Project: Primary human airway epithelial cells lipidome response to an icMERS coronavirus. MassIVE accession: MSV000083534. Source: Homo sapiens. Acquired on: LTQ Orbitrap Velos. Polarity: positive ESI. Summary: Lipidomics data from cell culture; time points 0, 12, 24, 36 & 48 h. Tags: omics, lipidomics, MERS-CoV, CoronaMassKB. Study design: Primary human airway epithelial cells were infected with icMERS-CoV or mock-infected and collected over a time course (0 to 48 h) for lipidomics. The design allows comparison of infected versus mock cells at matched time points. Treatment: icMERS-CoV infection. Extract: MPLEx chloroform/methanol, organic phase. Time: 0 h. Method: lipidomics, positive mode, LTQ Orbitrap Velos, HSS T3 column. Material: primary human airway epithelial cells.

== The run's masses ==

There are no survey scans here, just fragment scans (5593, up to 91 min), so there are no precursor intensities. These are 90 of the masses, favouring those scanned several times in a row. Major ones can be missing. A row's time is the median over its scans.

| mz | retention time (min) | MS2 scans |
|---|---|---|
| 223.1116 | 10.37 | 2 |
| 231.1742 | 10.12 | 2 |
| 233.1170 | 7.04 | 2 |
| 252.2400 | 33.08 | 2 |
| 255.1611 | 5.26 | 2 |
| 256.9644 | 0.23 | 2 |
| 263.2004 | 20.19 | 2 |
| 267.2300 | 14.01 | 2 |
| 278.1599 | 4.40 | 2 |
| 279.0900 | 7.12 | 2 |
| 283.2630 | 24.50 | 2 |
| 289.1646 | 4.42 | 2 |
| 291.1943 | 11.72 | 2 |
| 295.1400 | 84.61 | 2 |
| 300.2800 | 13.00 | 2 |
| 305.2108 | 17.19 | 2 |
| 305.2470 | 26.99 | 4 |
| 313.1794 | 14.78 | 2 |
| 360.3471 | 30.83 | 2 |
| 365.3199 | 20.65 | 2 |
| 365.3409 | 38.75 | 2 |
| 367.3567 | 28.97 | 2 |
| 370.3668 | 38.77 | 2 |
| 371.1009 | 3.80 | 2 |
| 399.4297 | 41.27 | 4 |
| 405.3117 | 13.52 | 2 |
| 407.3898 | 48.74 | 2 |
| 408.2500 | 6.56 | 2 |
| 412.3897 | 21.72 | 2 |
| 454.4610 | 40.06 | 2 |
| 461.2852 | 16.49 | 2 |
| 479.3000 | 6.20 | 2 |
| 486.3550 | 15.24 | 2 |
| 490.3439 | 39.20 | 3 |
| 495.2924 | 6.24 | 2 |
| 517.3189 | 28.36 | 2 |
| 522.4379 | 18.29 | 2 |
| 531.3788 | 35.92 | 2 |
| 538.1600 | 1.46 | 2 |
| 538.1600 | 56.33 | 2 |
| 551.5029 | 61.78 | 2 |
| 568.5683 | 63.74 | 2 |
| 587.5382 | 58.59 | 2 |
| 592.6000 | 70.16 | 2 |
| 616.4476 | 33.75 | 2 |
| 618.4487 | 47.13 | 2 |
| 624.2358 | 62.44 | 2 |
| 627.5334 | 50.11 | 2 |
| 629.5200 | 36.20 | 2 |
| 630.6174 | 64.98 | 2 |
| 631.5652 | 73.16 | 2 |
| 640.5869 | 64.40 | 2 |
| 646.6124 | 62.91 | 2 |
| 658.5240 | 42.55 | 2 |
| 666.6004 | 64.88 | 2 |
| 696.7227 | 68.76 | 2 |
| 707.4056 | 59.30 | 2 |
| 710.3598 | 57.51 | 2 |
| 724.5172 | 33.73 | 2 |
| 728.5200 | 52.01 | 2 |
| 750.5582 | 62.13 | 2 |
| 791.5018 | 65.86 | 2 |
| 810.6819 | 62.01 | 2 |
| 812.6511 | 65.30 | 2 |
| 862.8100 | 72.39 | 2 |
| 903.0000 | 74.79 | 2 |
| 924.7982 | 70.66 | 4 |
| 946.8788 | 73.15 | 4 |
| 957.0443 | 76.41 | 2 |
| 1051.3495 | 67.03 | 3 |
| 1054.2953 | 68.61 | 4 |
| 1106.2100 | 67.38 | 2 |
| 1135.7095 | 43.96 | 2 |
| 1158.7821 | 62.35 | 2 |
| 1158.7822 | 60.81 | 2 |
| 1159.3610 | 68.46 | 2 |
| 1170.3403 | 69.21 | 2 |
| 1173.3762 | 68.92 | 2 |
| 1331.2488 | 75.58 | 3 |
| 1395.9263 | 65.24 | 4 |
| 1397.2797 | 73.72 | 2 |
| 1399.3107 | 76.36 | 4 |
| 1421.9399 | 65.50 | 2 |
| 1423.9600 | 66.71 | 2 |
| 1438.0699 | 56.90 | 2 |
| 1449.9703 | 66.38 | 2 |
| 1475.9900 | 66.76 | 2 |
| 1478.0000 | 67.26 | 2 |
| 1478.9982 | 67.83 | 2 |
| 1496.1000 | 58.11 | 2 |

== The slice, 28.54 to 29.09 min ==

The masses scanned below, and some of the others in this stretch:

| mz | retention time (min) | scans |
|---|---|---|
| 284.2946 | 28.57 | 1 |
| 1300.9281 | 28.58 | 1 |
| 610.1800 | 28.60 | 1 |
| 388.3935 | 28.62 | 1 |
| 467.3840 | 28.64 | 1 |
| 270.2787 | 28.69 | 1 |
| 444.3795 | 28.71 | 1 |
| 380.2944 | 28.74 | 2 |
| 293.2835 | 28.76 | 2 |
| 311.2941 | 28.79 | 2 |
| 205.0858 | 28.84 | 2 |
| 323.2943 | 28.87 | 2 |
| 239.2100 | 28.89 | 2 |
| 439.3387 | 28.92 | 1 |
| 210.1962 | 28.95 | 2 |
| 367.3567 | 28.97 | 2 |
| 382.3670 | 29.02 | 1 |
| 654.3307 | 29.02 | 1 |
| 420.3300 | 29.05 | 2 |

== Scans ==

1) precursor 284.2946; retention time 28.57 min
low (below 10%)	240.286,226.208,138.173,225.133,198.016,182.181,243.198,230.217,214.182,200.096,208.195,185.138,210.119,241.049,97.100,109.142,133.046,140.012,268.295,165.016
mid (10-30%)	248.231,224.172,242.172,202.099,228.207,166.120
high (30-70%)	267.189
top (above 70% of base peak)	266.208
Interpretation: Tentative composition C18H38NO+.

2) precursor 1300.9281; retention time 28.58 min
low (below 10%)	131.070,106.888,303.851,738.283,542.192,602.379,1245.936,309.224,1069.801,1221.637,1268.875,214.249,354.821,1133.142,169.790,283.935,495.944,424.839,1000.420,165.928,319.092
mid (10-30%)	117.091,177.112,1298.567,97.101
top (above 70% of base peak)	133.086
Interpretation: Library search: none. No formula scored well. Small ions: 133.086 C6H13O3+, 131.070 C6H11O3+, 117.091 C6H13O2+, 97.101 C7H13+. Commonly read as 133.086 (polyethylene glycol unit), though other structures fit.

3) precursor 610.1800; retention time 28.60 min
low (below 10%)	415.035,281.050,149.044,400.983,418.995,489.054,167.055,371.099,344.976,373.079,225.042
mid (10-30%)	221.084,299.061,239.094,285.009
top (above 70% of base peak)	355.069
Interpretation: Likely siloxane background ion.

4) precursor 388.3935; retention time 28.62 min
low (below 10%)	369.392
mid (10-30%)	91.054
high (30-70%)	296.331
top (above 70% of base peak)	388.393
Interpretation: Tentatively N-Benzyldimethylstearyl ammonium, CCCCCCCCCCCCCCCCCC[N+](C)(C)Cc1ccccc1 or a related isomer (C27H50N, [M]+).
Peak formulas, by exact mass:
- 91.054 C7H7+
- 296.331 C20H42N+ loss of C7H8
- 388.393 C27H50N+ precursor

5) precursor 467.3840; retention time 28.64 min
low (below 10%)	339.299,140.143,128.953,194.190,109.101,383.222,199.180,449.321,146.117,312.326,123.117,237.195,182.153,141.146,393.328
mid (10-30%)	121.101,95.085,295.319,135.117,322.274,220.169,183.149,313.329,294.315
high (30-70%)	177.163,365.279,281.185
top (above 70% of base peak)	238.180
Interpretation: Ion C27H51N2O4+, likely [M+H]+ of C27H50N2O4; structure open.
Peak formulas, by exact mass:
- 95.085 C7H11+
- 109.101 C8H13+
- 121.101 C9H13+
- 135.117 C10H15+
- 140.143 C9H18N+
- 146.117 C7H16NO2+
- 177.163 C13H21+
- 183.149 C10H19N2O+
- 194.190 C13H24N+
- 199.180 C11H23N2O+
- 220.169 C14H22NO+
- 238.180 C14H24NO2+
- 281.185 C15H25N2O3+
- 294.315 C20H40N+
- 312.326 C20H42NO+
- 322.274 C20H36NO2+
- 339.299 C20H39N2O2+
- 365.279 C21H37N2O3+
Candidates for C27H50N2O4 [M+H]+, with the chance of each:
- 0.13 CCCCCCOC(=O)NC1CCC(CC2CCC(NC(=O)OCCCCCC)CC2)CC1 (in silico)
- 0.09 CCCCCCOC(=O)NC1(CC2(NC(=O)OCCCCCC)CCCCC2)CCCCC1
- 0.07 CCCCC(C)OC(=O)NC1CCC(CC2CCC(NC(=O)OC(C)CCCC)CC2)CC1
- 0.71 not listed

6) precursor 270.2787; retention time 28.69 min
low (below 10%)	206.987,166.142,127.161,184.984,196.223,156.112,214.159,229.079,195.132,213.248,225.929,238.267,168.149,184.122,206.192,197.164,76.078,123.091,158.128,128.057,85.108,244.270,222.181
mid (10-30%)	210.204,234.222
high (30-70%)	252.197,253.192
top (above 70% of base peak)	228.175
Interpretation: Tentative composition C17H36NO+. Some main peaks are unassigned, so the spectrum may be mixed.

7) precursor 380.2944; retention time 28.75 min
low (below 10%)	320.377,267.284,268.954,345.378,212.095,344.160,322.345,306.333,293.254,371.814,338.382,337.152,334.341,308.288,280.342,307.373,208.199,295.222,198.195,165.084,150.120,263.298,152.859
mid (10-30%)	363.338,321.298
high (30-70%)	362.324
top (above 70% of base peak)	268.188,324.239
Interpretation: The ion is C26H38NO+. A better scan would help confirm this. Some main peaks are unassigned, so the spectrum may be mixed.

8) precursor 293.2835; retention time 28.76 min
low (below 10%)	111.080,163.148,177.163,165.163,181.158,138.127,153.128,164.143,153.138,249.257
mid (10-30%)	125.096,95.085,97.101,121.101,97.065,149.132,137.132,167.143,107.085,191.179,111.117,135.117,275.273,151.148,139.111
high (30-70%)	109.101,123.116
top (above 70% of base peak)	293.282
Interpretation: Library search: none. No formula scored well. Losses from the precursor: H2O to 275.273. Small ions: 165.163 C12H21+, 163.148 C12H19+, 153.128 C10H17O+, 151.148 C11H19+, 149.132 C11H17+, 137.132 C10H17+, 135.117 C10H15+, 125.096 C8H13O+, 123.116 C9H15+, 121.101 C9H13+, 111.117 C8H15+, 111.080 C7H11O+, 109.101 C8H13+, 107.085 C8H11+, 97.101 C7H13+, 97.065 C6H9O+, 95.085 C7H11+.

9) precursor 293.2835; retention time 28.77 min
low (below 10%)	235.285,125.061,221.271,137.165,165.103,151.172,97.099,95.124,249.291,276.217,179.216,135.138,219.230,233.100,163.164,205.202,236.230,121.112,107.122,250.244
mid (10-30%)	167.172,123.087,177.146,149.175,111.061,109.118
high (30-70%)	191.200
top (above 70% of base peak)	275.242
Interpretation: The ion is C20H37O+. A better scan would help confirm this. Some main peaks are unassigned, so the spectrum may be mixed.

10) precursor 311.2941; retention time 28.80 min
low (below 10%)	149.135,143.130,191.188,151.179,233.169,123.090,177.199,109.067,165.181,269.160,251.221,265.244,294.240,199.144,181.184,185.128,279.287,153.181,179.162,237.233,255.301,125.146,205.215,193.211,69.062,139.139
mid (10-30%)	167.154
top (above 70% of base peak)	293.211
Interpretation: Tentative composition C20H39O2+. Some main peaks are unassigned, so the spectrum may be mixed.

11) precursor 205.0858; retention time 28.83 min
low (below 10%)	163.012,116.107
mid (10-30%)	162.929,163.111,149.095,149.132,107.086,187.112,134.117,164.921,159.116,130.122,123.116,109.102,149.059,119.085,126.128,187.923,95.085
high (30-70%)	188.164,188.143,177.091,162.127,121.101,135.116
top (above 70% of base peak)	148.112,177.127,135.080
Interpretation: Tentative composition C12H13O3+. The call may need more than this one scan.

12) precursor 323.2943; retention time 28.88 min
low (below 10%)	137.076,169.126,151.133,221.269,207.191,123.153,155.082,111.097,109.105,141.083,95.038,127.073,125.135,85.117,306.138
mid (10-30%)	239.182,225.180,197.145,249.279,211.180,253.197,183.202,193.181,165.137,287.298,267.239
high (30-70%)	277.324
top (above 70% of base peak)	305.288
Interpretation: The ion is C21H39O2+. A better scan would help confirm this. Some main peaks are unassigned, so the spectrum may be mixed.

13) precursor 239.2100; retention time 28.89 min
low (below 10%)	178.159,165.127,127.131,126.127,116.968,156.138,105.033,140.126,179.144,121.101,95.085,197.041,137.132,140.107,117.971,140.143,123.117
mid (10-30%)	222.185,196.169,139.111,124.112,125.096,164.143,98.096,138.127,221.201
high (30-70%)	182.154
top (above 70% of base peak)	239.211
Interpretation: Ion C14H27N2O+, likely [M+H]+ of C14H26N2O; structure open.
Peak formulas, by exact mass:
- 98.096 C6H12N+
- 124.112 C8H14N+
- 125.096 C8H13O+
- 126.127 C8H16N+
- 138.127 C9H16N+
- 139.111 C9H15O+
- 164.143 C11H18N+ loss of C3H9NO
- 165.127 C11H17O+ loss of C3H10N2
- 178.159 C12H20N+ loss of C2H7NO
- 182.154 C11H20NO+ loss of C3H7N
- 196.169 C12H22NO+ loss of C2H5N
- 221.201 C14H25N2+ loss of H2O
- 222.185 C14H24NO+ loss of NH3
- 239.211 C14H27N2O+ precursor

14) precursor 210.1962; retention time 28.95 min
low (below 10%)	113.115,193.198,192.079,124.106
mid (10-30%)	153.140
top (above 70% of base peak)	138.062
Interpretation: The ion is C12H24N3+. A better scan would help confirm this. Some main peaks are unassigned, so the spectrum may be mixed.

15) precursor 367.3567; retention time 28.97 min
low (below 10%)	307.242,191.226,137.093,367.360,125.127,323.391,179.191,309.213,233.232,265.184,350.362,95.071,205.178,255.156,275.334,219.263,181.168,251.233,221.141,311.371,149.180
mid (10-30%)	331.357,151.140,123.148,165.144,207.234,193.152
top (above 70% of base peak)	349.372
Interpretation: Tentative composition C24H47O2+. A better scan would help confirm this. Some main peaks are unassigned, so the spectrum may be mixed.

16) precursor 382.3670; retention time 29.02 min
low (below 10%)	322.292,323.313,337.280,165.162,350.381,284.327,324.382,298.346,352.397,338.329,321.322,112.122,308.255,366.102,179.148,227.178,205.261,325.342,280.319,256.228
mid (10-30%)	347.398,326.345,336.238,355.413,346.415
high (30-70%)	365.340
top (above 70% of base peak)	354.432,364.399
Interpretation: Tentative composition C24H48NO2+. Some main peaks are unassigned, so the spectrum may be mixed.

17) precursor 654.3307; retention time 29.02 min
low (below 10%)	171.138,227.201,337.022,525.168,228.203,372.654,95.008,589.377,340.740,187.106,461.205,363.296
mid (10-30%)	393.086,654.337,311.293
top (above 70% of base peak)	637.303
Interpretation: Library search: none. Candidate ion formulas, none certain: C38H48F3NO3P+ 0.10. Losses from the precursor: NH3 to 637.303. Small ions: 171.138 C10H19O2+.

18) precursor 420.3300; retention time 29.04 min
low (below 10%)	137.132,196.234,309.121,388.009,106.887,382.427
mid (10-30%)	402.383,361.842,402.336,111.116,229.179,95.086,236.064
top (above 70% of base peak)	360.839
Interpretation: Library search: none. No formula scored well. Small ions: 137.132 C10H17+, 95.086 C7H11+.

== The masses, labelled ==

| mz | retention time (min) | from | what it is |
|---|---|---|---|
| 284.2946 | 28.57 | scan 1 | tentatively C18H38NO+ |
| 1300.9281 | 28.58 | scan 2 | unlabelled |
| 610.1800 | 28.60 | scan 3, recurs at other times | probably a siloxane background ion (perhaps background, or a peak's tail) |
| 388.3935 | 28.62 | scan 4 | tentatively N-Benzyldimethylstearyl ammonium or an isomer, C27H50N [M]+, usually a lab contaminant |
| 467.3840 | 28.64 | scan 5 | probably C27H50N2O4 [M+H]+ |
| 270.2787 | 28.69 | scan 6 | tentatively C17H36NO+ (the spectrum may be mixed) |
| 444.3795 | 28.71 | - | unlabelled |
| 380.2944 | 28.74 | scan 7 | probably C26H38NO+ (the spectrum may be mixed) |
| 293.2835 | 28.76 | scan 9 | probably C20H37O+ (the spectrum may be mixed) |
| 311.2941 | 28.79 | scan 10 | tentatively C20H39O2+ (the spectrum may be mixed) |
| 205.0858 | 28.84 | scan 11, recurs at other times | tentatively C12H13O3+ (perhaps background, or a peak's tail) |
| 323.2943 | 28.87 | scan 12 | probably C21H39O2+ (the spectrum may be mixed) |
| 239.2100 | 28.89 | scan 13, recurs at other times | probably C14H26N2O [M+H]+ (perhaps background, or a peak's tail) |
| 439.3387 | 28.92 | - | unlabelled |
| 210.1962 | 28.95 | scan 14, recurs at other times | probably C12H24N3+ (the spectrum may be mixed) (perhaps background, or a peak's tail) |
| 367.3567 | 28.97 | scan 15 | tentatively C24H47O2+ (the spectrum may be mixed) |
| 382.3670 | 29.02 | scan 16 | tentatively C24H48NO2+ (the spectrum may be mixed) |
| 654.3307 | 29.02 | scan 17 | unlabelled |
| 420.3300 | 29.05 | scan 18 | unlabelled |